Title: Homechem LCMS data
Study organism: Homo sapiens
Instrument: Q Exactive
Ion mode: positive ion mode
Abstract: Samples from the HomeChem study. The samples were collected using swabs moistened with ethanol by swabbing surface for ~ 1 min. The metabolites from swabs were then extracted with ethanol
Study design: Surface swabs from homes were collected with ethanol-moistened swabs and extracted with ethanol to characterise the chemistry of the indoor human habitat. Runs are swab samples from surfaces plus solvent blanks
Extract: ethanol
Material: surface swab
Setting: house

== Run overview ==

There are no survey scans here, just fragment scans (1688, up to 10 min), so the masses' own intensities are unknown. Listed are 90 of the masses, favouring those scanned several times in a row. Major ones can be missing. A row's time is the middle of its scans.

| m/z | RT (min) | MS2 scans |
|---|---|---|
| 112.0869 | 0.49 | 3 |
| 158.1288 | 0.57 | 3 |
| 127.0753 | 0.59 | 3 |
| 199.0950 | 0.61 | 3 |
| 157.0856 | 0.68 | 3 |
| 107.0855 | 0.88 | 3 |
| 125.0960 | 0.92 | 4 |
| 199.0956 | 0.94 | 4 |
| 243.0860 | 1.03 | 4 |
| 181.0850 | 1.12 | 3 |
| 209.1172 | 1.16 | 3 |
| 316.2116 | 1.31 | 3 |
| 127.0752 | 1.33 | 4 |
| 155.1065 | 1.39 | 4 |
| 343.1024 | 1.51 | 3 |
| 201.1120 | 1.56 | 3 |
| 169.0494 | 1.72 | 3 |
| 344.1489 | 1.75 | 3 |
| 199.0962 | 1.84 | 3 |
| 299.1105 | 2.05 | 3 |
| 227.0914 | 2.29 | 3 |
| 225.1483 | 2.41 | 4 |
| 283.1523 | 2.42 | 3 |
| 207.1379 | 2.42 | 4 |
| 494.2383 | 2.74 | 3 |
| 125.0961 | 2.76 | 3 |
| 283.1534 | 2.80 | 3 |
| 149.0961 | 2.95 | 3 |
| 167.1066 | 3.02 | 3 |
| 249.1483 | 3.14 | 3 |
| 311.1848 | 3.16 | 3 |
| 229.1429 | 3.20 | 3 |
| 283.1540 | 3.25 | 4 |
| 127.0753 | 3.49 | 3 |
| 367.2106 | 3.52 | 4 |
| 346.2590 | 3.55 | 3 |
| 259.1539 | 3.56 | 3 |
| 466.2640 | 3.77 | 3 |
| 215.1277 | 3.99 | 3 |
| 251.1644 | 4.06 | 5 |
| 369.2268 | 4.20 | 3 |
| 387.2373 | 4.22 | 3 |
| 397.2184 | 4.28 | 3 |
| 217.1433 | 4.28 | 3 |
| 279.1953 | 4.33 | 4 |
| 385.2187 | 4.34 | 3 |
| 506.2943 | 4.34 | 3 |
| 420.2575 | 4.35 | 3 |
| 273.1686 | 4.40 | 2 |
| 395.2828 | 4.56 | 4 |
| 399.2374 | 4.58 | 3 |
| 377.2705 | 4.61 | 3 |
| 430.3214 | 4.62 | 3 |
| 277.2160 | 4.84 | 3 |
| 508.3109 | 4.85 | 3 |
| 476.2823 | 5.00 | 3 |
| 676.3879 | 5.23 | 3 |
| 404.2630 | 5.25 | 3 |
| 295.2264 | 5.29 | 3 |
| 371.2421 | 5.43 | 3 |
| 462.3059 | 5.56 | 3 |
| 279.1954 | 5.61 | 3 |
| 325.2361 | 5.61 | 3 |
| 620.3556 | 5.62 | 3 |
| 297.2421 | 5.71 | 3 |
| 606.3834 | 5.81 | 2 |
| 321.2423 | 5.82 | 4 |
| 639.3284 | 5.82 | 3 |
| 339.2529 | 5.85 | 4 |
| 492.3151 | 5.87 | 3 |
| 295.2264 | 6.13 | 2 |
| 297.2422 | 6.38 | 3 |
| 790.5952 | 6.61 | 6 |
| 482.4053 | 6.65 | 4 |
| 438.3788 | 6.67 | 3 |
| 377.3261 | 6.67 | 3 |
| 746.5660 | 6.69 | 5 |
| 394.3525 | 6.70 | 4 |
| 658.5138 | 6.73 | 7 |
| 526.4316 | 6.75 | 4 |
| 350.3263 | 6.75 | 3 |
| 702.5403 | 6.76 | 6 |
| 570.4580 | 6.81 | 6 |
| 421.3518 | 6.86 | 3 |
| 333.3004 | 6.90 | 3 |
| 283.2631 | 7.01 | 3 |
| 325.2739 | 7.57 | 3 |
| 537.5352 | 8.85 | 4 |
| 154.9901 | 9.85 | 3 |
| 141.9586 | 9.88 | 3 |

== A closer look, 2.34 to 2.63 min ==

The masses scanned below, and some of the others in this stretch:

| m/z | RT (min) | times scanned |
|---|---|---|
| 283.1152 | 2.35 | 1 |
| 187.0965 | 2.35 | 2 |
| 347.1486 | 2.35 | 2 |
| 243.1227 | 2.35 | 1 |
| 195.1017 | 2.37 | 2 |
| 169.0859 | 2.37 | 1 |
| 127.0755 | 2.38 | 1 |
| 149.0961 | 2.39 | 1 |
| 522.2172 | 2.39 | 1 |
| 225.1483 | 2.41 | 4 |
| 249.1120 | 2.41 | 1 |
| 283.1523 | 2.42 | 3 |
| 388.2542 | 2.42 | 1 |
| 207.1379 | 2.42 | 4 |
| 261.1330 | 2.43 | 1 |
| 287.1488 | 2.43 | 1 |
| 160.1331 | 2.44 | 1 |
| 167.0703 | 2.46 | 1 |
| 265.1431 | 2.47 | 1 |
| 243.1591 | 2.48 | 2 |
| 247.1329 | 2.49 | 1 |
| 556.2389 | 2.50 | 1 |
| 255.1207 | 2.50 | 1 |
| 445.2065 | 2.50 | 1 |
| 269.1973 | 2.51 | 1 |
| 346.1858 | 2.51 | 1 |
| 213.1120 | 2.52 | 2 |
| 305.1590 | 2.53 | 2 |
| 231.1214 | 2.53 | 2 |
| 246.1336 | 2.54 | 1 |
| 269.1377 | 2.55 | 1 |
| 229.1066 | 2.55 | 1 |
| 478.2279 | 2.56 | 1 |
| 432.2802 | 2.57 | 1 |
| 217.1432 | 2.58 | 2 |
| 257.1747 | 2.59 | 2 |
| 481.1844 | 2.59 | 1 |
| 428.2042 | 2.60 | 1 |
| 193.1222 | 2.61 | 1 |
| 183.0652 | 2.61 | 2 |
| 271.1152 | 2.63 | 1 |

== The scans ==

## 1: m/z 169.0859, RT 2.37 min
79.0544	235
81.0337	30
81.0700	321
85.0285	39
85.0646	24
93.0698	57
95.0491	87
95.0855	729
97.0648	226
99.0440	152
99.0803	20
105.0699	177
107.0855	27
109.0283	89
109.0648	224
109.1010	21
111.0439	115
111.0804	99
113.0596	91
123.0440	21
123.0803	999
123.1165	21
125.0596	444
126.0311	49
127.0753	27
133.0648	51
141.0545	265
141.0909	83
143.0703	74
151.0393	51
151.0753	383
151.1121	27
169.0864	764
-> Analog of Terrein (CCCC1CC(=O)C(=O)C1=O); mass difference +14.0157, +CH2. So [M+H]+ of C9H12O3. Treat the relationship as a lead only.
Peaks: 79.0544: C6H7+ (loss of C3H6O3); 81.0337: C5H5O+ (loss of C4H8O2); 81.0700: C6H9+ (loss of C3H4O3); 85.0285: C4H5O2+ (loss of C5H8O); 85.0646: C5H9O+ (loss of C4H4O2); 93.0698: C7H9+ (loss of C2H4O3); 95.0491: C6H7O+ (loss of C3H6O2); 95.0855: C7H11+ (loss of C2H2O3); 97.0648: C6H9O+ (loss of C3H4O2); 99.0440: C5H7O2+ (loss of C4H6O); 105.0699: C8H9+ (loss of CH2O2 + H2O); 107.0855: C8H11+ (loss of CH2O3); 109.0283: C6H5O2+ (loss of C3H8O); 109.0648: C7H9O+ (loss of C2H4O2); 111.0439: C6H7O2+ (loss of C3H6O); 111.0804: C7H11O+ (loss of C2H2O2); 123.0440: C7H7O2+ (loss of C2H6O); 125.0596: C7H9O2+ (loss of C2H4O); 127.0753: C7H11O2+ (loss of C2H2O); 133.0648: C9H9O+ (loss of 2 H2O); 141.0909: C8H13O2+ (loss of CO); 151.0753: C9H11O2+ (loss of H2O); 169.0864: C9H13O3+ precursor

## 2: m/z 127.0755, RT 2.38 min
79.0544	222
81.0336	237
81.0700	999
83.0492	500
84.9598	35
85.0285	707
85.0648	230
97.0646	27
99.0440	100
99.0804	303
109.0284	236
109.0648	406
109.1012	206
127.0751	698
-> Ion formula C7H11O2+; adduct and structure open. Confidence 1.00.
Peaks: 79.0544: C6H7+ (loss of CH4O2); 81.0336: C5H5O+ (loss of C2H6O); 81.0700: C6H9+ (loss of CH2O2); 83.0492: C5H7O+ (loss of C2H4O); 85.0285: C4H5O2+ (loss of C3H6); 85.0648: C5H9O+ (loss of C2H2O); 99.0440: C5H7O2+ (loss of C2H4); 99.0804: C6H11O+ (loss of CO); 109.0648: C7H9O+ (loss of H2O); 127.0751: C7H11O2+ precursor

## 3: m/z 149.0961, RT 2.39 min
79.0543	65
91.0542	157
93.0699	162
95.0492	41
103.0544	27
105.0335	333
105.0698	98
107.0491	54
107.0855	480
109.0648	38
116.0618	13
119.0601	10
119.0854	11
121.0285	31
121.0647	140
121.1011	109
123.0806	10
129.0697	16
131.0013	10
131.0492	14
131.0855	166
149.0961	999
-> Ion formula C10H13O+; adduct and structure open. Confidence 1.00.
Peaks: 79.0543: C6H7+ (loss of C4H6O); 91.0542: C7H7+ (loss of C3H6O); 93.0699: C7H9+ (loss of C3H4O); 95.0492: C6H7O+ (loss of C4H6); 103.0544: C8H7+ (loss of C2H6O); 105.0335: C7H5O+ (loss of C3H8); 105.0698: C8H9+ (loss of C2H4O); 107.0491: C7H7O+ (loss of C3H6); 107.0855: C8H11+ (loss of C2H2O); 109.0648: C7H9O+ (loss of C3H4); 121.0647: C8H9O+ (loss of C2H4); 131.0855: C10H11+ (loss of H2O); 149.0961: C10H13O+ precursor

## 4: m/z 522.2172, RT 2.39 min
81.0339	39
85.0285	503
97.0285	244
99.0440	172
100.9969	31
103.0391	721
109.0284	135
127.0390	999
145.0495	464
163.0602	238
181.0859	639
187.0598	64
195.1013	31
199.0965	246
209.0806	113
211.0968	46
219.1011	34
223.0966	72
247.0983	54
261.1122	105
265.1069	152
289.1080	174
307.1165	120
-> Likely formula C22H32O13 ([M+NH4]+, ion C22H36NO13+). Confidence 0.99.
Peaks: 85.0285: C4H5O2+; 97.0285: C5H5O2+; 99.0440: C5H7O2+; 103.0391: C4H7O3+; 109.0284: C6H5O2+; 127.0390: C6H7O3+; 145.0495: C6H9O4+; 163.0602: C6H11O5+; 181.0859: C10H13O3+; 187.0598: C8H11O5+; 199.0965: C10H15O4+; 209.0806: C11H13O4+; 211.0968: C11H15O4+; 223.0966: C12H15O4+; 261.1122: C15H17O4+; 265.1069: C14H17O5+

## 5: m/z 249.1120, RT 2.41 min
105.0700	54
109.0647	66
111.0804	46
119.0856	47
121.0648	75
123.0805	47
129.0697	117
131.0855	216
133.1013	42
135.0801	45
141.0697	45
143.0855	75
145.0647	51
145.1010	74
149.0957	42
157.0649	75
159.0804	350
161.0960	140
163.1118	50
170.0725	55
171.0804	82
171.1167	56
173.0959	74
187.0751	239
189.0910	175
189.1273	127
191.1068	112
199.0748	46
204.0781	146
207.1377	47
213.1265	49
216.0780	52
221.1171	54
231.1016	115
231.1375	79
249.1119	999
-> Ion formula C14H17O4+; adduct and structure open. Confidence 1.00.
Peaks: 105.0700: C8H9+; 109.0647: C7H9O+; 111.0804: C7H11O+; 119.0856: C9H11+; 121.0648: C8H9O+; 129.0697: C10H9+; 131.0855: C10H11+; 133.1013: C10H13+; 141.0697: C11H9+; 143.0855: C11H11+; 145.0647: C10H9O+; 145.1010: C11H13+; 149.0957: C10H13O+; 157.0649: C11H9O+ (loss of C3H8O3); 159.0804: C11H11O+ (loss of C3H6O3); 161.0960: C11H13O+ (loss of C3H4O3); 163.1118: C11H15O+ (loss of C3H2O3); 170.0725: C12H10O+•; 171.0804: C12H11O+ (loss of C2H6O3); 171.1167: C13H15+ (loss of CH2O4); 173.0959: C12H13O+ (loss of C2H4O3); 187.0751: C12H11O2+ (loss of C2H6O2); 189.0910: C12H13O2+ (loss of C2H4O2); 191.1068: C12H15O2+ (loss of C2H2O2); 199.0748: C13H11O2+; 204.0781: C12H12O3+•; 216.0780: C13H12O3+•; 221.1171: C13H17O3+ (loss of CO); 231.1016: C14H15O3+ (loss of H2O); 249.1119: C14H17O4+ precursor

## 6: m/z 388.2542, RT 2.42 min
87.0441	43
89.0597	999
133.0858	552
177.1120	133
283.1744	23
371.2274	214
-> Octaethylene glycol, OCCOCCOCCOCCOCCOCCOCCOCCO; C16H34O9, [M+NH4]+. No standard was run. Confidence 0.91. Likely class: Organooxygen compounds.
Peaks: 87.0441: C4H7O2+; 89.0597: C4H9O2+ (piece *CCOCCO); 133.0858: C6H13O3+ (piece *CCOCCOCCO); 177.1120: C8H17O4+ (piece *CCOCCOCCOCCO); 371.2274: C16H35O9+ (loss of NH3)
Chance of each structure for C16H34O9 [M+NH4]+: 91% Octaethylene glycol, OCCOCCOCCOCCOCCOCCOCCOCCO; 9% something else

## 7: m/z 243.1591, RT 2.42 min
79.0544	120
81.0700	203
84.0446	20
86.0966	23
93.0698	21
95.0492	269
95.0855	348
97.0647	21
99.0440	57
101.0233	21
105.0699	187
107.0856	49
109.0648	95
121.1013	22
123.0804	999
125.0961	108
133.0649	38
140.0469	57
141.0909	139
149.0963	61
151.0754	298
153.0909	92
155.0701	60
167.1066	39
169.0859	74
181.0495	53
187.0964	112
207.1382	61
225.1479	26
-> Likely formula C13H22O4 ([M+H]+, ion C13H23O4+). Confidence 0.89.
Peaks: 79.0544: C6H7+; 81.0700: C6H9+; 95.0492: C6H7O+; 95.0855: C7H11+; 99.0440: C5H7O2+; 105.0699: C8H9+; 107.0856: C8H11+; 109.0648: C7H9O+; 141.0909: C8H13O2+; 149.0963: C10H13O+; 153.0909: C9H13O2+ (loss of C4H10O2); 155.0701: C8H11O3+ (loss of C5H12O); 169.0859: C9H13O3+ (loss of C4H10O); 187.0964: C9H15O4+ (loss of C4H8); 207.1382: C13H19O2+ (loss of 2 H2O)

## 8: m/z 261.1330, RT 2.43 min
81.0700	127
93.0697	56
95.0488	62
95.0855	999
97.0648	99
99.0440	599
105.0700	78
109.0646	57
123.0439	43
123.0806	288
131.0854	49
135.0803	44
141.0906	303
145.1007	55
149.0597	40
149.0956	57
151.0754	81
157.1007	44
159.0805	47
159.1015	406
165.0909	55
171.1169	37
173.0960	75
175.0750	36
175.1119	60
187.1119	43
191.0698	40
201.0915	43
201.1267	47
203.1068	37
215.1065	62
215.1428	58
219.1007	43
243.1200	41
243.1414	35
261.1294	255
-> Tentative composition C12H21O6+. Confidence 0.65.
Peaks: 81.0700: C6H9+; 93.0697: C7H9+; 95.0488: C6H7O+; 95.0855: C7H11+; 97.0648: C6H9O+; 99.0440: C5H7O2+; 105.0700: C8H9+; 109.0646: C7H9O+; 123.0439: C7H7O2+; 131.0854: C10H11+; 141.0906: C8H13O2+; 145.1007: C11H13+; 149.0956: C10H13O+; 151.0754: C9H11O2+; 159.0805: C11H11O+; 159.1015: C8H15O3+; 165.0909: C10H13O2+

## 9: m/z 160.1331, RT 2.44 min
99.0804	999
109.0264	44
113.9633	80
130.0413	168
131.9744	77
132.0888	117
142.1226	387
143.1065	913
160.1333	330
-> Ion formula C8H18NO2+; adduct and structure open. Confidence 1.00.
Peaks: 99.0804: C6H11O+ (loss of C2H7NO); 142.1226: C8H16NO+ (loss of H2O); 143.1065: C8H15O2+ (loss of NH3); 160.1333: C8H18NO2+ precursor

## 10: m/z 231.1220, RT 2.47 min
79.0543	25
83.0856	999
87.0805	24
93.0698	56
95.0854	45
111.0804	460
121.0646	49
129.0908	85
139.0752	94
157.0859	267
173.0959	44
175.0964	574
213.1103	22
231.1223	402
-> Ion formula C11H19O5+; adduct and structure open. Confidence 0.99.
Peaks: 83.0856: C6H11+; 93.0698: C7H9+; 95.0854: C7H11+; 111.0804: C7H11O+; 121.0646: C8H9O+; 129.0908: C7H13O2+; 139.0752: C8H11O2+ (loss of C3H8O3); 157.0859: C8H13O3+ (loss of C3H6O2); 175.0964: C8H15O4+ (loss of C3H4O); 231.1223: C11H19O5+ precursor
Chance of each structure for C11H18O5 [M+H]+: 24% 8-(oxiran-2-ylmethoxy)-8-oxooctanoic acid, O=C(O)CCCCCCC(=O)OCC1CO1; 3% O=C1CCCCCCC(=O)OC(CO)CO1 (in silico); 73% something else

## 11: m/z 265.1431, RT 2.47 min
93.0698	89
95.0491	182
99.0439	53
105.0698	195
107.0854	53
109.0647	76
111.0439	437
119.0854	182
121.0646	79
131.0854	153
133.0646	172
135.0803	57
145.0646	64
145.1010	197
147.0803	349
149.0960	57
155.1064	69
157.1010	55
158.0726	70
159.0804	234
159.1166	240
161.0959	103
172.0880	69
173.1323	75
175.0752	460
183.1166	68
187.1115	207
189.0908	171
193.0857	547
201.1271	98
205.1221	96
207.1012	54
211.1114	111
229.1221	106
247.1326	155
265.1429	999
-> Ion formula C15H21O4+; adduct and structure open. Confidence 1.00.
Peaks: 93.0698: C7H9+; 95.0491: C6H7O+; 99.0439: C5H7O2+; 105.0698: C8H9+; 107.0854: C8H11+; 109.0647: C7H9O+; 111.0439: C6H7O2+; 119.0854: C9H11+; 121.0646: C8H9O+; 131.0854: C10H11+; 133.0646: C9H9O+; 145.0646: C10H9O+; 145.1010: C11H13+; 147.0803: C10H11O+; 149.0960: C10H13O+; 155.1064: C9H15O2+; 157.1010: C12H13+; 158.0726: C11H10O+•; 159.0804: C11H11O+; 159.1166: C12H15+; 161.0959: C11H13O+; 172.0880: C12H12O+•; 173.1323: C13H17+ (loss of C2H4O4); 175.0752: C11H11O2+ (loss of C4H10O2); 183.1166: C14H15+; 187.1115: C13H15O+ (loss of C2H6O3); 189.0908: C12H13O2+ (loss of C3H8O2); 193.0857: C11H13O3+ (loss of C4H8O); 201.1271: C14H17O+ (loss of CH2O2 + H2O); 205.1221: C13H17O2+ (loss of C2H4O2); 207.1012: C12H15O3+ (loss of C3H6O); 211.1114: C15H15O+ (loss of 3 H2O); 229.1221: C15H17O2+ (loss of 2 H2O); 247.1326: C15H19O3+ (loss of H2O); 265.1429: C15H21O4+ precursor

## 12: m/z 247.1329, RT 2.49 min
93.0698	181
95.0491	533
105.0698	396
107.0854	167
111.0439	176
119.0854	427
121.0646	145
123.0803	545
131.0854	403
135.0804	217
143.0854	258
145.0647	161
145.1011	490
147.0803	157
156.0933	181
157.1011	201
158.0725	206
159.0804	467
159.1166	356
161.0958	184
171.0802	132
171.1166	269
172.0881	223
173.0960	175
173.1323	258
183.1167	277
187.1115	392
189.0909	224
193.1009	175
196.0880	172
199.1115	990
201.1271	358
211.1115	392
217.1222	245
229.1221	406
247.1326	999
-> Ion formula C15H19O3+; adduct and structure open. Confidence 1.00.
Peaks: 93.0698: C7H9+; 95.0491: C6H7O+; 105.0698: C8H9+; 107.0854: C8H11+; 111.0439: C6H7O2+; 119.0854: C9H11+; 121.0646: C8H9O+; 131.0854: C10H11+; 143.0854: C11H11+; 145.0647: C10H9O+; 145.1011: C11H13+; 147.0803: C10H11O+; 156.0933: C12H12+•; 157.1011: C12H13+ (loss of C3H6O3); 158.0725: C11H10O+•; 159.0804: C11H11O+ (loss of C4H8O2); 159.1166: C12H15+ (loss of C3H4O3); 161.0958: C11H13O+ (loss of C4H6O2); 171.0802: C12H11O+ (loss of C3H8O2); 171.1166: C13H15+ (loss of C2H4O3); 172.0881: C12H12O+•; 173.0960: C12H13O+ (loss of C3H6O2); 173.1323: C13H17+ (loss of C2H2O3); 183.1167: C14H15+ (loss of CH2O2 + H2O); 187.1115: C13H15O+ (loss of C2H4O2); 189.0909: C12H13O2+ (loss of C3H6O); 193.1009: C15H13+ (loss of 3 H2O); 196.0880: C14H12O+•; 199.1115: C14H15O+ (loss of CH4O2); 201.1271: C14H17O+ (loss of CH2O2); 211.1115: C15H15O+ (loss of 2 H2O); 217.1222: C14H17O2+ (loss of CH2O); 229.1221: C15H17O2+ (loss of H2O); 247.1326: C15H19O3+ precursor

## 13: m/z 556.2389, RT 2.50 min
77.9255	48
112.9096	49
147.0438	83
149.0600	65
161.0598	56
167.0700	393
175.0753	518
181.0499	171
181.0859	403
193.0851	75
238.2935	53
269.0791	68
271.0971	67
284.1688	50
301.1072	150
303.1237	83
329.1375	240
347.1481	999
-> Likely formula C26H34O12 ([M+NH4]+, ion C26H38NO12+). Confidence 0.96. Likely class: 2-arylbenzofuran flavonoids.
Peaks: 147.0438: C9H7O2+; 149.0600: C9H9O2+; 161.0598: C10H9O2+; 167.0700: C9H11O3+; 175.0753: C11H11O2+; 181.0499: C9H9O4+; 181.0859: C10H13O3+; 193.0851: C11H13O3+; 271.0971: C16H15O4+; 301.1072: C17H17O5+; 303.1237: C17H19O5+; 329.1375: C19H21O5+; 347.1481: C19H23O6+

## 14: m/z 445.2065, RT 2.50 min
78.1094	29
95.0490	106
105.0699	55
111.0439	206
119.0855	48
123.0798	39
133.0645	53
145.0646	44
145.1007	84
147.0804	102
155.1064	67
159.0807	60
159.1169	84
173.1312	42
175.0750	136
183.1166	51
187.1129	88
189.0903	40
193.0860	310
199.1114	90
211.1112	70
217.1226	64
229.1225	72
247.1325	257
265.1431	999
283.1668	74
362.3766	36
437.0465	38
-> [M+H]+ of C21H32O10; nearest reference CC(C=CC1(O)C2(C)COC1(C)CC(OC1OC(CO)C(O)C(O)C1O)C2)=CC(=O)O, or a close isomer.
Peaks: 95.0490: C6H7O+; 105.0699: C8H9+; 111.0439: C6H7O2+; 119.0855: C9H11+; 133.0645: C9H9O+; 145.0646: C10H9O+; 145.1007: C11H13+; 147.0804: C10H11O+; 159.0807: C11H11O+; 159.1169: C12H15+; 175.0750: C11H11O2+; 183.1166: C14H15+; 189.0903: C12H13O2+; 193.0860: C11H13O3+; 199.1114: C14H15O+; 211.1112: C15H15O+; 217.1226: C14H17O2+; 229.1225: C15H17O2+; 247.1325: C15H19O3+; 265.1431: C15H21O4+

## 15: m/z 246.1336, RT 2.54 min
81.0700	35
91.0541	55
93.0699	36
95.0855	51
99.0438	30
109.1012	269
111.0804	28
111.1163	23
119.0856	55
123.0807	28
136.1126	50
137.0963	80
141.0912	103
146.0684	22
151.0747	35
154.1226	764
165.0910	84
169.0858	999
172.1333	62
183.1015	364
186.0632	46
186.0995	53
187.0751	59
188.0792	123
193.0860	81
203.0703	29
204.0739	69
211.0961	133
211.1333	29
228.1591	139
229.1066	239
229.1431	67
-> Ion formula C11H20NO5+; adduct and structure open. Confidence 0.93.
Peaks: 91.0541: C7H7+; 95.0855: C7H11+; 109.1012: C8H13+; 119.0856: C9H11+; 137.0963: C9H13O+; 141.0912: C8H13O2+; 154.1226: C9H16NO+ (loss of C2H4O4); 165.0910: C10H13O2+; 169.0858: C9H13O3+ (loss of C2H7NO2); 172.1333: C9H18NO2+ (loss of C2H2O3); 183.1015: C10H15O3+ (loss of CH5NO2); 193.0860: C11H13O3+ (loss of 2 H2O + NH3); 211.0961: C11H15O4+ (loss of H2O + NH3); 229.1066: C11H17O5+ (loss of NH3)

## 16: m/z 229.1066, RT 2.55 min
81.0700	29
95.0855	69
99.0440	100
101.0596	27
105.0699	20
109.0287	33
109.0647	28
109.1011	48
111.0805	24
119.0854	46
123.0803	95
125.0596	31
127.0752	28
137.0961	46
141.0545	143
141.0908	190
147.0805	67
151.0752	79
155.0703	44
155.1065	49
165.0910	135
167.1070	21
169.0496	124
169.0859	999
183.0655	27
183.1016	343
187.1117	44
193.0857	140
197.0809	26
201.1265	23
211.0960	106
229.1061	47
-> Ion formula C11H17O5+; adduct and structure open. Confidence 1.00.
Peaks: 95.0855: C7H11+; 99.0440: C5H7O2+; 109.1011: C8H13+; 119.0854: C9H11+; 137.0961: C9H13O+ (loss of C2H4O4); 141.0545: C7H9O3+ (loss of C4H8O2); 141.0908: C8H13O2+ (loss of C3H4O3); 147.0805: C10H11O+; 151.0752: C9H11O2+ (loss of C2H6O3); 155.0703: C8H11O3+ (loss of C3H6O2); 155.1065: C9H15O2+ (loss of C2H2O3); 165.0910: C10H13O2+ (loss of CH2O2 + H2O); 169.0496: C8H9O4+ (loss of C3H8O); 169.0859: C9H13O3+ (loss of C2H4O2); 183.1016: C10H15O3+ (loss of CH2O2); 193.0857: C11H13O3+ (loss of 2 H2O); 211.0960: C11H15O4+ (loss of H2O); 229.1061: C11H17O5+ precursor

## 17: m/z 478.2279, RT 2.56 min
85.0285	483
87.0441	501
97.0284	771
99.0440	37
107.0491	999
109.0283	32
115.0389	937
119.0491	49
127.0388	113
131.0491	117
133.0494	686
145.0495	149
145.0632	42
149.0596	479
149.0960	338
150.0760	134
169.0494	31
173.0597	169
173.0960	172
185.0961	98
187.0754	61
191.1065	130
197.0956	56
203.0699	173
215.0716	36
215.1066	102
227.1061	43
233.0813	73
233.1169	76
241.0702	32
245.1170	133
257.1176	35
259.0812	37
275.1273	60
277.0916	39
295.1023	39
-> Level 2: C21H32O11 | [M+NH4]+ | CC(CCc1ccc(O)cc1)OC1OC(COC2OCC(O)(CO)C2O)C(O)C(O)C1O A positional isomer or stereoisomer could give the same spectrum.
Peaks: 85.0285: C4H5O2+; 87.0441: C4H7O2+; 97.0284: C5H5O2+; 107.0491: C7H7O+; 109.0283: C6H5O2+; 115.0389: C5H7O3+; 127.0388: C6H7O3+; 131.0491: C9H7O+; 133.0494: C5H9O4+; 145.0495: C6H9O4+; 149.0596: C9H9O2+; 149.0960: C10H13O+; 150.0760: C5H12NO4+; 173.0597: C11H9O2+; 173.0960: C12H13O+; 185.0961: C13H13O+; 187.0754: C12H11O2+; 191.1065: C12H15O2+; 197.0956: C14H13O+; 203.0699: C12H11O3+; 215.1066: C14H15O2+; 233.0813: C13H13O4+; 233.1169: C14H17O3+; 241.0702: C11H13O6+; 245.1170: C15H17O3+; 257.1176: C16H17O3+; 259.0812: C11H15O7+; 277.0916: C11H17O8+; 295.1023: C11H19O9+

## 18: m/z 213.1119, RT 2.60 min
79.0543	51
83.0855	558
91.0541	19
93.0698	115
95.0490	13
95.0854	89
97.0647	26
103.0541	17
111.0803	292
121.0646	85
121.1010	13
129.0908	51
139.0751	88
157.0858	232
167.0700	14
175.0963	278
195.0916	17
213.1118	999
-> Ion formula C11H17O4+; adduct and structure open. Confidence 0.99.
Peaks: 79.0543: C6H7+; 83.0855: C6H11+; 93.0698: C7H9+; 95.0854: C7H11+; 97.0647: C6H9O+; 111.0803: C7H11O+; 121.0646: C8H9O+ (loss of C3H8O3); 129.0908: C7H13O2+ (loss of C4H4O2); 139.0751: C8H11O2+ (loss of C3H6O2); 157.0858: C8H13O3+ (loss of C3H4O); 175.0963: C8H15O4+ (loss of C3H2); 213.1118: C11H17O4+ precursor

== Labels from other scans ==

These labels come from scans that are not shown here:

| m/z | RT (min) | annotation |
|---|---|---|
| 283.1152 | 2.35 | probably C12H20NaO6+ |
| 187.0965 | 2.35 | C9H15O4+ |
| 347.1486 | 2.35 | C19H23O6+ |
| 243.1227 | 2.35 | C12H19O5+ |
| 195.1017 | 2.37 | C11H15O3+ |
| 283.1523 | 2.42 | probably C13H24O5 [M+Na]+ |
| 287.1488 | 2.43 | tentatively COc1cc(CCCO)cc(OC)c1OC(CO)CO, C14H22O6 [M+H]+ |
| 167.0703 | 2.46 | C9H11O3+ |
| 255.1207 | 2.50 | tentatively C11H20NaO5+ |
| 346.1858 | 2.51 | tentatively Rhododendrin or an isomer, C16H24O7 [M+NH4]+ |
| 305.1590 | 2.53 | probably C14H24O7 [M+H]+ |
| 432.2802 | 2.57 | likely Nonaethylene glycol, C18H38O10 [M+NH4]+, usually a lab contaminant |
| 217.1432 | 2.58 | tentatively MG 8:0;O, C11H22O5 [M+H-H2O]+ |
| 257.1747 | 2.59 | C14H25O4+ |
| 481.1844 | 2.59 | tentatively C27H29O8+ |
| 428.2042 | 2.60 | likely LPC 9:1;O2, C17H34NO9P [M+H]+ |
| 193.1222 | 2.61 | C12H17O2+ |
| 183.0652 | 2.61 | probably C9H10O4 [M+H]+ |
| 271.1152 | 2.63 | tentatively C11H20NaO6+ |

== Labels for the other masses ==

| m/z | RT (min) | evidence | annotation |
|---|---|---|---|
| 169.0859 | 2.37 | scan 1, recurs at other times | probably C9H12O3 [M+H]+ (perhaps background, or a peak's tail) |
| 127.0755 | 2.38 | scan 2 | C7H11O2+ |
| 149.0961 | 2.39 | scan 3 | C10H13O+ |
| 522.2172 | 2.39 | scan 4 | probably C22H32O13 [M+NH4]+ |
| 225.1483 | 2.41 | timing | probably [M+H-H2O]+ of the molecule that gives 243.1591 (C13H22O4) |
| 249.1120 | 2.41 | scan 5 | C14H17O4+ |
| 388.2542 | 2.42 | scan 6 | Octaethylene glycol, C16H34O9 [M+NH4]+, usually a lab contaminant |
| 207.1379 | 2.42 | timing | probably [M+H-2H2O]+ of the molecule that gives 243.1591 (C13H22O4) |
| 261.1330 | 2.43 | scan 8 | tentatively C12H21O6+ |
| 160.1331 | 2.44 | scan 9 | C8H18NO2+ |
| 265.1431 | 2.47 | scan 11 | C15H21O4+ |
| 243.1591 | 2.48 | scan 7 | probably C13H22O4 [M+H]+ |
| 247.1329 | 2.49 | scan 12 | C15H19O3+ |
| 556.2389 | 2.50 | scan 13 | probably C26H34O12 [M+NH4]+ |
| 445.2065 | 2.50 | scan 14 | tentatively CC(C=CC1(O)C2(C)COC1(C)CC(OC1OC(CO)C(O)C(O)C1O)C2)=CC(=O)O or an isomer, C21H32O10 [M+H]+ |
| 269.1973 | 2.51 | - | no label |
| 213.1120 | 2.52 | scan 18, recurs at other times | C11H17O4+ (perhaps background, or a peak's tail) |
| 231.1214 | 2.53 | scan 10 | C11H19O5+ |
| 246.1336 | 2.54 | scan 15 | C11H20NO5+ |
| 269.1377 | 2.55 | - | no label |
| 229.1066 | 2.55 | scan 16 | C11H17O5+ |
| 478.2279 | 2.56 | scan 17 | putatively CC(CCc1ccc(O)cc1)OC1OC(COC2OCC(O)(CO)C2O)C(O)C(O)C1O or an isomer, C21H32O11 [M+NH4]+ |

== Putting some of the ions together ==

- At 2.48 min, 3 masses probably come from one molecule, C13H22O4: 243.1591 [M+H]+, 225.1483 [M+H-H2O]+ and 207.1379 [M+H-2H2O]+.